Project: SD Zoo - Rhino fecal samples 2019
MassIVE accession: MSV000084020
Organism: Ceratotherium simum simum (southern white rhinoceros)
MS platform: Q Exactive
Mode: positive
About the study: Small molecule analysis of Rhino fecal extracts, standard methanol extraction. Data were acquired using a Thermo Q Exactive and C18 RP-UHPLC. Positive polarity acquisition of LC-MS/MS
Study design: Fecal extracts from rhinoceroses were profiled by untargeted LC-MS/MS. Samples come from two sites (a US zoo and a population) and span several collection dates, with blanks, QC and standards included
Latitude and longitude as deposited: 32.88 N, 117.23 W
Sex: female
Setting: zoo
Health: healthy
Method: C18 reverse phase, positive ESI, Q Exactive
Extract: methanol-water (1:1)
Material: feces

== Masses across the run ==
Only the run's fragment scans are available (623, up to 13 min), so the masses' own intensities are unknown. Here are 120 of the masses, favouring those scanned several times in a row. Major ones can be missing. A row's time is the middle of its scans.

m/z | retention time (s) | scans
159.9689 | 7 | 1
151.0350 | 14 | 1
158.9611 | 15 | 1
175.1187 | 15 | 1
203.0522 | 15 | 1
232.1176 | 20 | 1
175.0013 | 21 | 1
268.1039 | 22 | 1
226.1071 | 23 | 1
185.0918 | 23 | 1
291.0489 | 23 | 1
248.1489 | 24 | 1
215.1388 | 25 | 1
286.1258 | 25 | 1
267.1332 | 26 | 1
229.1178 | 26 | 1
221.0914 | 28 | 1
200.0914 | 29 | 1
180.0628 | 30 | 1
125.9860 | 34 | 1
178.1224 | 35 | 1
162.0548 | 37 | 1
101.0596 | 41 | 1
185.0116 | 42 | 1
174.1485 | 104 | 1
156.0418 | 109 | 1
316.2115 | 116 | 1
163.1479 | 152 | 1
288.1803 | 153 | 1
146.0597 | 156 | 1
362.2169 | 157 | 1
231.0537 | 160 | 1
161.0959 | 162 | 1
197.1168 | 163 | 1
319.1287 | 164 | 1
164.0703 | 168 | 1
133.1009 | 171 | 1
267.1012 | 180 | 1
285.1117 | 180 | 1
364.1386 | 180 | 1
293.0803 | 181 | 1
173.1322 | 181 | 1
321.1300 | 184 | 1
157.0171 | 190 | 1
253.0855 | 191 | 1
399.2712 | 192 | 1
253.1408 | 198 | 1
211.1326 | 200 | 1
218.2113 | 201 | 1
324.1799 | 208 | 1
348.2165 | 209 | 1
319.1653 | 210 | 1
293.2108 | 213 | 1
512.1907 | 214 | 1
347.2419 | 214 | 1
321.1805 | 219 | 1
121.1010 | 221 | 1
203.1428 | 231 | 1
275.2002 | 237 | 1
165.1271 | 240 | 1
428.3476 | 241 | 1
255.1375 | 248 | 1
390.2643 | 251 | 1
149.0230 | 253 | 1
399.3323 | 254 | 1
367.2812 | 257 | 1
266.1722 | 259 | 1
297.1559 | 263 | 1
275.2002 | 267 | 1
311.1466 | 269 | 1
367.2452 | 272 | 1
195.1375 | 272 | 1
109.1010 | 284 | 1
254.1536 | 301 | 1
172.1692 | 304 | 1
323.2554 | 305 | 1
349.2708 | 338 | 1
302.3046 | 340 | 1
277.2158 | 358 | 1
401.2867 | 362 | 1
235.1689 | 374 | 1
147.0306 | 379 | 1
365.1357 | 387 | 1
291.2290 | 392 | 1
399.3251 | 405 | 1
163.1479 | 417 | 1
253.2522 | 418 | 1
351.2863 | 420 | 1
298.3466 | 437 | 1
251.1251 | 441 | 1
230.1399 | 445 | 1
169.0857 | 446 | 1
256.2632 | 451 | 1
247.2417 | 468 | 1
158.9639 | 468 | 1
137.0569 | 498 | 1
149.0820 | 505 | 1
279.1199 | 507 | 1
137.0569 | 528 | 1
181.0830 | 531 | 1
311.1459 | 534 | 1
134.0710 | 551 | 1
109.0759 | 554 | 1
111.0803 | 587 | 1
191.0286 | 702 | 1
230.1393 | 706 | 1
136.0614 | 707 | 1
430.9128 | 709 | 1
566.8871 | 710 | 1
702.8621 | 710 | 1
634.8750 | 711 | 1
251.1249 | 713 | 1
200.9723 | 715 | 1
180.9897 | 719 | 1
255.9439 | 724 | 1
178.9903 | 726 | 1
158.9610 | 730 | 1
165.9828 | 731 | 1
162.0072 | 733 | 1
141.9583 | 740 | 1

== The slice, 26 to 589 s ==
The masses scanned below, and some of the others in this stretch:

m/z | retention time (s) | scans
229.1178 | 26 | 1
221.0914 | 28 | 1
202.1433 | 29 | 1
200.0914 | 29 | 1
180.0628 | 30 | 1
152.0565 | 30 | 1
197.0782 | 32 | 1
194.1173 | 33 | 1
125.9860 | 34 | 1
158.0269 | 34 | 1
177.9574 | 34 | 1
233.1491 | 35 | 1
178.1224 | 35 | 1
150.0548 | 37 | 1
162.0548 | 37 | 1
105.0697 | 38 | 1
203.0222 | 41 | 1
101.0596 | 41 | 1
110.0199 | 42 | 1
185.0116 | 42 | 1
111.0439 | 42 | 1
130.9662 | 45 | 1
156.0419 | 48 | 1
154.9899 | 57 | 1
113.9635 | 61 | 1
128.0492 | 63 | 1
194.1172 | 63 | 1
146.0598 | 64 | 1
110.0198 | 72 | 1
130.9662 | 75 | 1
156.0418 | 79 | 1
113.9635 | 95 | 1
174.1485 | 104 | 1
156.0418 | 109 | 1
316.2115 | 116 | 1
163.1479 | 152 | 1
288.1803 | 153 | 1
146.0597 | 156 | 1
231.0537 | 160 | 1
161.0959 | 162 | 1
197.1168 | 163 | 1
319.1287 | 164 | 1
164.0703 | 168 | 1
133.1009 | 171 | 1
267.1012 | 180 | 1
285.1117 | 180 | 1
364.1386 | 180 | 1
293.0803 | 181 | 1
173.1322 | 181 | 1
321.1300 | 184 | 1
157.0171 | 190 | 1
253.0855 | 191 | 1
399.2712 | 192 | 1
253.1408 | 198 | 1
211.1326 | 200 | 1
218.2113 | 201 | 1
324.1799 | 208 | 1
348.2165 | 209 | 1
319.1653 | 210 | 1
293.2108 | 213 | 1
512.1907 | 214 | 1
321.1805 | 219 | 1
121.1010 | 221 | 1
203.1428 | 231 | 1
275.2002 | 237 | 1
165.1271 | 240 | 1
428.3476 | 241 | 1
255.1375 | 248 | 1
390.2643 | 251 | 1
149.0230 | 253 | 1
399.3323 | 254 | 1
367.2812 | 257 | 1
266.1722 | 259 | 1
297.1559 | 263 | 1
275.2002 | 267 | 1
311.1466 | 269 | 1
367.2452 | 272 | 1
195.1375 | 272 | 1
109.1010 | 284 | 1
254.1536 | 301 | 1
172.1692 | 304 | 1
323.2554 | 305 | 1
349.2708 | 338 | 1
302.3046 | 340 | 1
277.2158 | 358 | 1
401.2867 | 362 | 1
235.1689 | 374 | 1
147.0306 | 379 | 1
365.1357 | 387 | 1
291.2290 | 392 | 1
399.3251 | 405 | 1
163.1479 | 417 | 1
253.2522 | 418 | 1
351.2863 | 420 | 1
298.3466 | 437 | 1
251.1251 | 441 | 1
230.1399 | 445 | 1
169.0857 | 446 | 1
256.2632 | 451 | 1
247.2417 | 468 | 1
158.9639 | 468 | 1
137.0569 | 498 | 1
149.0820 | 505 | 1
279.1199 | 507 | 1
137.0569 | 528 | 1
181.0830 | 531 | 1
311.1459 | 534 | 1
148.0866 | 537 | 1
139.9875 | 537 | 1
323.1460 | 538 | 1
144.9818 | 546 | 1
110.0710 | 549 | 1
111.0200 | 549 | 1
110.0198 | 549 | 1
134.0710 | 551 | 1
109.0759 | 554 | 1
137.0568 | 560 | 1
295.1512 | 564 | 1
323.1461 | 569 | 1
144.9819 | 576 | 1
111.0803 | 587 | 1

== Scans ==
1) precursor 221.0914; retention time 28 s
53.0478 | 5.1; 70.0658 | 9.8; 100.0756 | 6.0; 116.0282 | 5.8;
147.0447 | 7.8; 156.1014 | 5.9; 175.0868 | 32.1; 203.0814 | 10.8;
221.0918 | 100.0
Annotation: C11H13N2O3+; most likely C11H12N2O3 as [M+H]+. No structure assigned.
Peak assignments:
70.0658 C4H8N+
100.0756 C5H10NO+
147.0447 C9H7O2+ (C2H6N2O lost)
175.0868 C10H11N2O+ (CH2O2 lost)
203.0814 C11H11N2O2+ (H2O lost)
221.0918 C11H13N2O3+ (precursor)
Candidates for C11H12N2O3 [M+H]+, with the chance of each:
1-(pyridine-2-carbonyl)pyrrolidine-2-carboxylic acid, O=C(O)C1CCCN1C(=O)c1ccccn1, p=0.14
none of these, p=0.86

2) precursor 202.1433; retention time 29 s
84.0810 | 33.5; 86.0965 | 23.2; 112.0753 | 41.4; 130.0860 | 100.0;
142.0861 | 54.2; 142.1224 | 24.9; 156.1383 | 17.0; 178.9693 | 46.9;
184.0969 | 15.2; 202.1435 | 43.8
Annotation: C10H20NO3+; most likely C10H19NO3 as [M+H]+. No structure assigned.
Peak assignments:
84.0810 C5H10N+
86.0965 C5H12N+
112.0753 C6H10NO+ (C4H10O2 lost)
130.0860 C6H12NO2+ (C4H8O lost)
142.0861 C7H12NO2+ (C3H8O lost)
142.1224 C8H16NO+ (C2H4O2 lost)
156.1383 C9H18NO+ (CH2O2 lost)
202.1435 C10H20NO3+ (precursor)
Candidates for C10H19NO3 [M+H]+, with the chance of each:
CC(=O)CC(C)NC(C(=O)O)C(C)C, p=0.30
none of these, p=0.70

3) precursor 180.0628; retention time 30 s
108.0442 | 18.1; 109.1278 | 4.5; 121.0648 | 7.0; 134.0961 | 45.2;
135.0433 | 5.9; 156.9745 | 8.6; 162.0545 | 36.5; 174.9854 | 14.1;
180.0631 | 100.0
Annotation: The ion is C7H11NNaO3+. Another ion of the same compound would help confirm this.

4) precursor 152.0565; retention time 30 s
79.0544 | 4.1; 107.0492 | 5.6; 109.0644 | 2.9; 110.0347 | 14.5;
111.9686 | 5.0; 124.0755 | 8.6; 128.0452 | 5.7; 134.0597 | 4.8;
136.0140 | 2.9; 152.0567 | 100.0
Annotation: The ion is C5H6N5O+.

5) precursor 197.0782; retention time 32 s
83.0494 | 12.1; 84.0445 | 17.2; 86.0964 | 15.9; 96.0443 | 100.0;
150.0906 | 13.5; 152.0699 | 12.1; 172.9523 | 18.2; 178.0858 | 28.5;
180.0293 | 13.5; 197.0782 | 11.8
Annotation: By mass alone: 83.0494 C5H7O+. No confident formula. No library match.

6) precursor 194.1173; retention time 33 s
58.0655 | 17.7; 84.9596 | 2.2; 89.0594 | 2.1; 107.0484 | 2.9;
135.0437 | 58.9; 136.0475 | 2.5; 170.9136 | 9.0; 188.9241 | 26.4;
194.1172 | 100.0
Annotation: Tentatively (4-carboxyphenyl)methyl-trimethylazanium, C[N+](C)(C)Cc1ccc(C(=O)O)cc1 (C11H16NO2, [M]+). Likely class: Benzene and substituted derivatives.
Peak assignments:
58.0655 C3H8N+
107.0484 C7H7O+ (C4H9NO lost)
135.0437 C8H7O2+ (C3H9N lost)
194.1172 C11H16NO2+ (precursor)
Candidates for C11H16NO2 [M]+, with the chance of each:
(4-carboxyphenyl)methyl-trimethylazanium, C[N+](C)(C)Cc1ccc(C(=O)O)cc1, p=0.68
(3-carboxyphenyl)methyl-trimethylazanium, C[N+](C)(C)Cc1cccc(C(=O)O)c1, p=0.03
none of these, p=0.29

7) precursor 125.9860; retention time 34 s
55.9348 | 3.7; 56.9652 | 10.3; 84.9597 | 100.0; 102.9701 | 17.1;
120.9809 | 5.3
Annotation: Probably not a sample metabolite as such: calcium adduct ion, CaC3H4NO2+.

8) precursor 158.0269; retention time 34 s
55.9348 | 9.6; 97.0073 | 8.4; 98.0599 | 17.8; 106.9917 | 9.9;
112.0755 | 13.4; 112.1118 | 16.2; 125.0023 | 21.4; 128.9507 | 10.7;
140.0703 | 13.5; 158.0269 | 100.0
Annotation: Ion formula probably C6H8NO2S+. The call may need more than this one scan.

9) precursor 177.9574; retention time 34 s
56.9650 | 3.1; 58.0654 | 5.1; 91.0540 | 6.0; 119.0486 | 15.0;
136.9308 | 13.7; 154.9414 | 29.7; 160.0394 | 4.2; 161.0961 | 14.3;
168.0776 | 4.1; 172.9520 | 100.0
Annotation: Reads as inorganic or metal-containing ion.

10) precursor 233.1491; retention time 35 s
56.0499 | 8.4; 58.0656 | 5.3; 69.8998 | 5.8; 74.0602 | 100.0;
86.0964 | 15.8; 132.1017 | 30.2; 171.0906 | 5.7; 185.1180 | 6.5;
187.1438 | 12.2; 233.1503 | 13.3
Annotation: C10H21N2O4+; most likely C10H20N2O4 as [M+H]+. No structure assigned. Likely class: Carboxylic acids and derivatives.
Peak assignments:
56.0499 C3H6N+
58.0656 C3H8N+
74.0602 C3H8NO+
86.0964 C5H12N+
132.1017 C6H14NO2+
187.1438 C9H19N2O2+ (CH2O2 lost)
233.1503 C10H21N2O4+ (precursor)

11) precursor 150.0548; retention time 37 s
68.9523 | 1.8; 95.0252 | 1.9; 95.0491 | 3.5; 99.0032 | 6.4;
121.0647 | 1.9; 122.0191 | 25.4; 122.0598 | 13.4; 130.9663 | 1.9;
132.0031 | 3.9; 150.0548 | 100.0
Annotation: The ion is C8H8NO2+.

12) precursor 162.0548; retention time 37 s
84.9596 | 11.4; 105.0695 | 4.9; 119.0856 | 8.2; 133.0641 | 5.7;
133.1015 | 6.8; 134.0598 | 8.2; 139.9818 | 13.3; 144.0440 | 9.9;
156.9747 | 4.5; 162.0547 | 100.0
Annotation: The ion is C9H8NO2+. This scan alone may not settle the call.

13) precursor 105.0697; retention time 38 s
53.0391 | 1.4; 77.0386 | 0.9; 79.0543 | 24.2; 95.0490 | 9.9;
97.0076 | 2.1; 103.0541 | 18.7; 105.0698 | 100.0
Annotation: The ion is C8H9+.

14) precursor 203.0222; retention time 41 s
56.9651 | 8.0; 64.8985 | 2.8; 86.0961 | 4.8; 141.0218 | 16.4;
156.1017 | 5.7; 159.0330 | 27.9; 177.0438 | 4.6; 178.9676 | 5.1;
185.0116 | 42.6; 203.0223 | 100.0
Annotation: Probably not a sample metabolite as such: calcium adduct ion, CaC6H11O5+.

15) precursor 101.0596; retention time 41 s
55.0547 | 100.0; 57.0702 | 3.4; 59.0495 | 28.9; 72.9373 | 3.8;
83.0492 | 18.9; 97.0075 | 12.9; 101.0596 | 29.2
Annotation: Tentatively 5-valerolactone, O=C1CCCCO1 (C5H8O2, [M+H]+). Likely class: Lactones.
Peak assignments:
55.0547 C4H7+ (CH2O2 lost)
59.0495 C3H7O+ (C2H2O lost)
83.0492 C5H7O+ (H2O lost)
101.0596 C5H9O2+ (precursor)
Candidates for C5H8O2 [M+H]+, with the chance of each:
5-valerolactone, O=C1CCCCO1, p=0.64
Gamma-Valerolactone, CC1CCC(=O)O1, p=0.05
none of these, p=0.31

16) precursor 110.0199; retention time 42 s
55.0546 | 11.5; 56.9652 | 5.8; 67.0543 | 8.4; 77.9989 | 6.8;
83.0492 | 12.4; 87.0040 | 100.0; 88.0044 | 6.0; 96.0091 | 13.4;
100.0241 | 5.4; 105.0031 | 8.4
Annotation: Reads as inorganic or metal-containing ion. This scan alone may not settle the call.

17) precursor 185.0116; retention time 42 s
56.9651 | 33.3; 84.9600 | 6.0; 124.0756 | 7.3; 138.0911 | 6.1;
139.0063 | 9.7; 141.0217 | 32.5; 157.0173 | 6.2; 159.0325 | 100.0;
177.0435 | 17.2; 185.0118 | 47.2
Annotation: Probably not a sample metabolite as such: calcium adduct ion, CaC6H9O4+.

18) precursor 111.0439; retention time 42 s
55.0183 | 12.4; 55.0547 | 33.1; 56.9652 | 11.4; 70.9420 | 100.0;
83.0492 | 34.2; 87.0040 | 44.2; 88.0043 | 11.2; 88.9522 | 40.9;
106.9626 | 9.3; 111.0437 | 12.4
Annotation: The ion is C6H7O2+. Some main peaks are unassigned, so the spectrum may be mixed.

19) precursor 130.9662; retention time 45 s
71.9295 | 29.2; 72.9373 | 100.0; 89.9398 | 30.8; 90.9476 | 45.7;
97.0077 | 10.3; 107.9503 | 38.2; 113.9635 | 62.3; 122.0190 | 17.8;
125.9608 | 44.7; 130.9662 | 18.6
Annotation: Reads as inorganic or metal-containing ion.

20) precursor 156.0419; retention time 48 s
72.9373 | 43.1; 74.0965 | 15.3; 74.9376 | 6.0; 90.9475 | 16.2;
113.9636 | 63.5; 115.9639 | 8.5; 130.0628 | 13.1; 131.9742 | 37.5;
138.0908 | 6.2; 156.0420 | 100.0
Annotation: No confident formula. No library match.

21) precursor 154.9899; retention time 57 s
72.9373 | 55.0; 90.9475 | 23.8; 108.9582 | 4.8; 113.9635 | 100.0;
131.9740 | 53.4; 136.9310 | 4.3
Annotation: Reads as inorganic or metal-containing ion.

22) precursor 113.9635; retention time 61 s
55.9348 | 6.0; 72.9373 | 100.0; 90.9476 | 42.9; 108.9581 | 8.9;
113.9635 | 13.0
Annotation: Probably not a sample metabolite as such: iron adduct ion, FeC2H4NO+.

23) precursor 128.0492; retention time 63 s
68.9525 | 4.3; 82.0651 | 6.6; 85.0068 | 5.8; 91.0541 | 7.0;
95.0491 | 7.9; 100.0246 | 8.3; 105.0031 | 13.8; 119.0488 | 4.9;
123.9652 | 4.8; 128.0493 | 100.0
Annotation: The ion is C9H6N+. Another ion of the same compound would help confirm this.

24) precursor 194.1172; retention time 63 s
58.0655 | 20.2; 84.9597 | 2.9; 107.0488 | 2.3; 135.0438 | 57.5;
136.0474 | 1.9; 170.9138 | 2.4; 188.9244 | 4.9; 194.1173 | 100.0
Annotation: Tentatively (4-carboxyphenyl)methyl-trimethylazanium, C[N+](C)(C)Cc1ccc(C(=O)O)cc1 (C11H16NO2, [M]+).
Peak assignments:
58.0655 C3H8N+
107.0488 C7H7O+ (C4H9NO lost)
135.0438 C8H7O2+ (C3H9N lost)
194.1173 C11H16NO2+ (precursor)
Candidates for C11H16NO2 [M]+, with the chance of each:
(4-carboxyphenyl)methyl-trimethylazanium, C[N+](C)(C)Cc1ccc(C(=O)O)cc1, p=0.57
(3-carboxyphenyl)methyl-trimethylazanium, C[N+](C)(C)Cc1cccc(C(=O)O)c1, p=0.06
none of these, p=0.37

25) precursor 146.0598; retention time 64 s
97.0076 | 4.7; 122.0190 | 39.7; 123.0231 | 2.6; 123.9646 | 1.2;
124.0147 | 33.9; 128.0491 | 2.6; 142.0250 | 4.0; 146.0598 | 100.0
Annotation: The ion is C9H8NO+.

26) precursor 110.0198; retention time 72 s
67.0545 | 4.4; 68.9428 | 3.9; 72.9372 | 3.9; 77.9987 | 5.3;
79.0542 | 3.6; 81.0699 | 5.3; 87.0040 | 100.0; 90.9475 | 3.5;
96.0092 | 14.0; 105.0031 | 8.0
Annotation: Reads as inorganic or metal-containing ion. This scan alone may not settle the call.

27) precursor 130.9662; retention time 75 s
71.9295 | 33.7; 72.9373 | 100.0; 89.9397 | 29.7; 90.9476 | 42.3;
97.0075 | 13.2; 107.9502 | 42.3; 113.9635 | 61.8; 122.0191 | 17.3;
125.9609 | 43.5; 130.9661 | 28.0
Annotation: Reads as inorganic or metal-containing ion.

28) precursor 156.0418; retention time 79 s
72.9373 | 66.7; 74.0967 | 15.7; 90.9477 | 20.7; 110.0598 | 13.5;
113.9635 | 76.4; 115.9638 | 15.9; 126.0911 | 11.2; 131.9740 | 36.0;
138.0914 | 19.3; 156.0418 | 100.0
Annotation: Ion formula probably C8H7NNaO+. Another ion of the same compound would help confirm this. Some main peaks are unassigned, so the spectrum may be mixed.

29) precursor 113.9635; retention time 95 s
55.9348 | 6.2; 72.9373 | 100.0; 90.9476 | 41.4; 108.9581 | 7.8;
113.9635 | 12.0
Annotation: Reads as inorganic or metal-containing ion.

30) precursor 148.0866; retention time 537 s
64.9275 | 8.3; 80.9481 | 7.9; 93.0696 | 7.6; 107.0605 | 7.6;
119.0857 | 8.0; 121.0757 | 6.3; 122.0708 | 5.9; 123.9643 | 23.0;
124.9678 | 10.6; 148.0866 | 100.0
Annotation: The ion is C8H10N3+. This scan alone may not settle the call.

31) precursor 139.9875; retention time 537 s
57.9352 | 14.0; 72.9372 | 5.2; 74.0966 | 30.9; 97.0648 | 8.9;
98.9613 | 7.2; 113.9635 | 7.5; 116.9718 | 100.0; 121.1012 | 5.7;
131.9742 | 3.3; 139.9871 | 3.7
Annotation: Reads as inorganic or metal-containing ion.

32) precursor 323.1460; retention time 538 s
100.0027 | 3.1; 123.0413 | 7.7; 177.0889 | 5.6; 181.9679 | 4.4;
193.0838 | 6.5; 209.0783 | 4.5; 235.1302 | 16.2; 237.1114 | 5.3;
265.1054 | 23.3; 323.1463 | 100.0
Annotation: C15H24NaO6+; most likely C15H24O6 as [M+Na]+. No structure assigned.
Peak assignments:
123.0413 C5H8NaO2+
177.0889 C9H14NaO2+
193.0838 C9H14NaO3+
209.0783 C9H14NaO4+
235.1302 C12H20NaO3+ (C3H4O3 lost)
237.1114 C13H17O4+
323.1463 C15H24NaO6+ (precursor)

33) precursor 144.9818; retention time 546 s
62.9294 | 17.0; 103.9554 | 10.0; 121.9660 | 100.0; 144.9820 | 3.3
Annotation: Reads as inorganic or metal-containing ion.

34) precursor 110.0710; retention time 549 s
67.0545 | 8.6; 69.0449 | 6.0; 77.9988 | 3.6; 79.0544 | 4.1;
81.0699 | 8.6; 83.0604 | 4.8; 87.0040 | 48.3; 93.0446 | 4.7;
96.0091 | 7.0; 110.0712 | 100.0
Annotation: C5H8N3+; most likely C5H7N3 as [M+H]+. No structure assigned.

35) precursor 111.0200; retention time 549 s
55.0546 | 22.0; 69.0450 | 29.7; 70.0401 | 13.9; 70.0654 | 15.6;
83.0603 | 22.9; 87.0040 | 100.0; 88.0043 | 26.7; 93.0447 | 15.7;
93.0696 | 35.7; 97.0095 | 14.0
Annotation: No confident formula. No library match.

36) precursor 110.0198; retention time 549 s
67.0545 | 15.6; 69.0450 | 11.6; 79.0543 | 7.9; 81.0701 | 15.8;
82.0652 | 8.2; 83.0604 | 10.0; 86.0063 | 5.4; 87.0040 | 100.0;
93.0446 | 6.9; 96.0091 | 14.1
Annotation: No confident formula. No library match.

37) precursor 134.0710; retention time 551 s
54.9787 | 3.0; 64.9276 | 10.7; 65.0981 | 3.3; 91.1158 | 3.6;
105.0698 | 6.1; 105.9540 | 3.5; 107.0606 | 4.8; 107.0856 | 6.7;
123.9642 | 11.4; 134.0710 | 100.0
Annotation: The ion is C7H8N3+. This scan alone may not settle the call.

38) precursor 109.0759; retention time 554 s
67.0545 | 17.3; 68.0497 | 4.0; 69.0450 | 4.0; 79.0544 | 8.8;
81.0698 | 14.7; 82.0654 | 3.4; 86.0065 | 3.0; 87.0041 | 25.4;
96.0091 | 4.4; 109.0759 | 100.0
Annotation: C6H9N2+; most likely C6H8N2 as [M+H]+. No structure assigned.

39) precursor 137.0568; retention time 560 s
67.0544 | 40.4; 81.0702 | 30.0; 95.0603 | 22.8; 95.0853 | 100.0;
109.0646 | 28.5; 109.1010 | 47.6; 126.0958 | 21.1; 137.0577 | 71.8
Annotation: Ion formula probably C6H10NaO2+. Possibly formed in the source.

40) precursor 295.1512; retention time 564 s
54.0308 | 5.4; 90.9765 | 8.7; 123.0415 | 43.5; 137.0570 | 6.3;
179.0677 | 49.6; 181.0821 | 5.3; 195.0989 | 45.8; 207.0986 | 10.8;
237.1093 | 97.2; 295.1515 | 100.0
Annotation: C14H24NaO5+; most likely C14H24O5 as [M+Na]+. No structure assigned.
Peak assignments:
123.0415 C5H8NaO2+
137.0570 C6H10NaO2+
179.0677 C8H12NaO3+
195.0989 C9H16NaO3+
207.0986 C10H16NaO3+ (C4H8O2 lost)
237.1093 C11H18NaO4+ (C3H6O lost)
295.1515 C14H24NaO5+ (precursor)
Candidates for C14H24O5 [M+Na]+, with the chance of each:
CC(CC1COC(C)(C)O1)C1OC(C)(C)OC1C=O, p=0.10
CC=CC1OC(C)(C)OC1C(O)C1COC(C)(C)O1, p=0.05
none of these, p=0.85

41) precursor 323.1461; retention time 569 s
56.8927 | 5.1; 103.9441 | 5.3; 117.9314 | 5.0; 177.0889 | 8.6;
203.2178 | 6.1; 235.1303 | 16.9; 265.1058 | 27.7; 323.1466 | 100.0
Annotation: C15H24NaO6+; most likely C15H24O6 as [M+Na]+. No structure assigned.

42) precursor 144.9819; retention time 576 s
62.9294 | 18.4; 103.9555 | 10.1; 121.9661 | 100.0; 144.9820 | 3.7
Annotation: Reads as inorganic or metal-containing ion.

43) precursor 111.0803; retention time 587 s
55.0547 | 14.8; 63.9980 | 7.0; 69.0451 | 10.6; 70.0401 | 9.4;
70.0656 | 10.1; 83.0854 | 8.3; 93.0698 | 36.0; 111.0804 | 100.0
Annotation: Mass differences fit H2O to 93.0698, CO to 83.0854. By mass alone: 93.0698 C7H9+, 83.0854 C6H11+, 70.0401 C2H4N3+, 69.0451 C3H5N2+. No confident formula. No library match.

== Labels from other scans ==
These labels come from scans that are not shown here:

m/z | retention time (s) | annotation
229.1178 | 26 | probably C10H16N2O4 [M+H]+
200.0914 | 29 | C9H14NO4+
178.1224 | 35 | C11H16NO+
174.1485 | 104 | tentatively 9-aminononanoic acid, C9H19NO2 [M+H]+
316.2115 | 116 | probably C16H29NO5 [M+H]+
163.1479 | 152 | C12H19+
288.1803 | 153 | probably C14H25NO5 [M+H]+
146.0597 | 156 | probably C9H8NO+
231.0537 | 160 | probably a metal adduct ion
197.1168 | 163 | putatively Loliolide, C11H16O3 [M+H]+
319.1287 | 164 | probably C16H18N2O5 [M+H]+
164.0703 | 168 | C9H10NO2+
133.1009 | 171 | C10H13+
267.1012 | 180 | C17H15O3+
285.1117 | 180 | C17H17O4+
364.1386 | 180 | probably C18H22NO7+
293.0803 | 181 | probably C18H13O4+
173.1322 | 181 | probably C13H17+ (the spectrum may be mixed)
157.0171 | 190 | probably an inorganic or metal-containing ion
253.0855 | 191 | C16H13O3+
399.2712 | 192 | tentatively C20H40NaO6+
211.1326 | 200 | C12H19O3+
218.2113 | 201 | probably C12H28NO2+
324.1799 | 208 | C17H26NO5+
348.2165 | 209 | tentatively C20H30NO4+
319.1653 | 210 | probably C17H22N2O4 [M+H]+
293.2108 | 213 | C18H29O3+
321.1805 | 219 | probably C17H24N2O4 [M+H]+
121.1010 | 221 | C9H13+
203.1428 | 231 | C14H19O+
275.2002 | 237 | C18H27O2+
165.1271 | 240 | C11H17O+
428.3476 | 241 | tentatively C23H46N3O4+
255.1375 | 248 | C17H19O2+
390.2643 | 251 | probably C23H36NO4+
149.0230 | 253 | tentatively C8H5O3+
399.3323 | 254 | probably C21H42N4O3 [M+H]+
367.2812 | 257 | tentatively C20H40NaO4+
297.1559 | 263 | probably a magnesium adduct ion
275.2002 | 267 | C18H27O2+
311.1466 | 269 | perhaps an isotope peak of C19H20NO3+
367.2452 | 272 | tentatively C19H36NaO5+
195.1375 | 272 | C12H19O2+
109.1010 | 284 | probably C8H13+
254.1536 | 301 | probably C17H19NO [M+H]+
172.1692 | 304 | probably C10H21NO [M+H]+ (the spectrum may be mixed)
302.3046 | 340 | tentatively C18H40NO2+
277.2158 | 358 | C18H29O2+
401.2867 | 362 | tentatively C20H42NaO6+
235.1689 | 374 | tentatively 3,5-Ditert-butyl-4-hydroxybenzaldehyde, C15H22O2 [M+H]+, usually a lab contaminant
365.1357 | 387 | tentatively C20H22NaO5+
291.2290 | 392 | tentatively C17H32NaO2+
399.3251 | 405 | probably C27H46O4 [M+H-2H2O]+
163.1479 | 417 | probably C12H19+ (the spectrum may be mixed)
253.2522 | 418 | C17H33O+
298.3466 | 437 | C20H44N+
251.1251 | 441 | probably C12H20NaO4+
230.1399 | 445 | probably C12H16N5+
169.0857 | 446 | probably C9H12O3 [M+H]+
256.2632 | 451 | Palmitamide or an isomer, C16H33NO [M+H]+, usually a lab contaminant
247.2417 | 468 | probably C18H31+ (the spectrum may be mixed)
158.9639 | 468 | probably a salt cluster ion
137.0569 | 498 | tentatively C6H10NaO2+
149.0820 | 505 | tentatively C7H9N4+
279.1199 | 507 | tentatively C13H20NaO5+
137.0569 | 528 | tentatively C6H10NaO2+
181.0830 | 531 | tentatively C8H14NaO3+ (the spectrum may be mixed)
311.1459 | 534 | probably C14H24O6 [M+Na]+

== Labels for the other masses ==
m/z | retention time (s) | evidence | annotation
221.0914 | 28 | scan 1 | probably C11H12N2O3 [M+H]+
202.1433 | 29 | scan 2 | probably C10H19NO3 [M+H]+
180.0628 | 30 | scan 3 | probably C7H11NNaO3+
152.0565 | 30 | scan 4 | probably C5H6N5O+
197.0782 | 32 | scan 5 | unknown
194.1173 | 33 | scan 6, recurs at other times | tentatively (4-carboxyphenyl)methyl-trimethylazanium, C11H16NO2 [M]+, usually a lab contaminant (perhaps background, or a peak's tail)
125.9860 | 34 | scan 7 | probably a calcium adduct ion
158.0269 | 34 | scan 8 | tentatively C6H8NO2S+
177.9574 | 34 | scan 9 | probably an inorganic or metal-containing ion
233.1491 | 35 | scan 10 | probably C10H20N2O4 [M+H]+
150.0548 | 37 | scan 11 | probably C8H8NO2+
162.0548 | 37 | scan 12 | probably C9H8NO2+
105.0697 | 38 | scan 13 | probably C8H9+
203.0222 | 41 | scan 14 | probably a calcium adduct ion
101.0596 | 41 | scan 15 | tentatively 5-valerolactone, C5H8O2 [M+H]+
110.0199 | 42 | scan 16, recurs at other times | probably an inorganic or metal-containing ion (perhaps background, or a peak's tail)
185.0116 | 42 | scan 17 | probably a calcium adduct ion
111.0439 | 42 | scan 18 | probably C6H7O2+ (the spectrum may be mixed)
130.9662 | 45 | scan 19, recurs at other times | probably an inorganic or metal-containing ion (perhaps background, or a peak's tail)
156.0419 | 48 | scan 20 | unknown
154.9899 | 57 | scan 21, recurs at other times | probably an inorganic or metal-containing ion (perhaps background, or a peak's tail)
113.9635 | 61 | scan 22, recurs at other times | probably an iron adduct ion (perhaps background, or a peak's tail)
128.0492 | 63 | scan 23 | probably C9H6N+
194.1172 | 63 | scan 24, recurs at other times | tentatively (4-carboxyphenyl)methyl-trimethylazanium, C11H16NO2 [M]+, usually a lab contaminant (perhaps background, or a peak's tail)
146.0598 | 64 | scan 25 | probably C9H8NO+
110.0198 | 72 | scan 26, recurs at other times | probably an inorganic or metal-containing ion (perhaps background, or a peak's tail)
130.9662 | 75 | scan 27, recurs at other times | probably an inorganic or metal-containing ion (perhaps background, or a peak's tail)
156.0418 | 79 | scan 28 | tentatively C8H7NNaO+ (the spectrum may be mixed)
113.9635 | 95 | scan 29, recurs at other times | probably an inorganic or metal-containing ion (perhaps background, or a peak's tail)
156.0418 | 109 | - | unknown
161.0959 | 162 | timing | probably [M+H-2H2O]+ of the molecule that gives 197.1168 (putatively Loliolide)
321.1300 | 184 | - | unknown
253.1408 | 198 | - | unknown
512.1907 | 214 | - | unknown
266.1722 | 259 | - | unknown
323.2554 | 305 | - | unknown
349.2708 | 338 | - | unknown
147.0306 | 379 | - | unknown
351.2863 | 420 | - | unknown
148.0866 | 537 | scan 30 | probably C8H10N3+
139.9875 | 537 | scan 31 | probably an inorganic or metal-containing ion
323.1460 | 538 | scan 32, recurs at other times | probably C15H24O6 [M+Na]+ (perhaps background, or a peak's tail)
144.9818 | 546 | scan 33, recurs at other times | probably an inorganic or metal-containing ion (perhaps background, or a peak's tail)
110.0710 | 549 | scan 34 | probably C5H7N3 [M+H]+
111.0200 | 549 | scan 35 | unknown
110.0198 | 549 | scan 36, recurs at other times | unknown (perhaps background, or a peak's tail)
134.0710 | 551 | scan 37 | probably C7H8N3+
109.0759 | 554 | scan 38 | probably C6H8N2 [M+H]+
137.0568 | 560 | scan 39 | tentatively C6H10NaO2+
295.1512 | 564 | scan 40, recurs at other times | probably C14H24O5 [M+Na]+ (perhaps background, or a peak's tail)
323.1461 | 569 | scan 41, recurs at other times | probably C15H24O6 [M+Na]+ (perhaps background, or a peak's tail)
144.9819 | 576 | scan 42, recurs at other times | probably an inorganic or metal-containing ion (perhaps background, or a peak's tail)
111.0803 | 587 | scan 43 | unknown

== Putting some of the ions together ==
- At 163 s, 2 masses probably come from one molecule, putatively Loliolide (C11H16O3): 197.1168 [M+H]+ and 161.0959 [M+H-2H2O]+.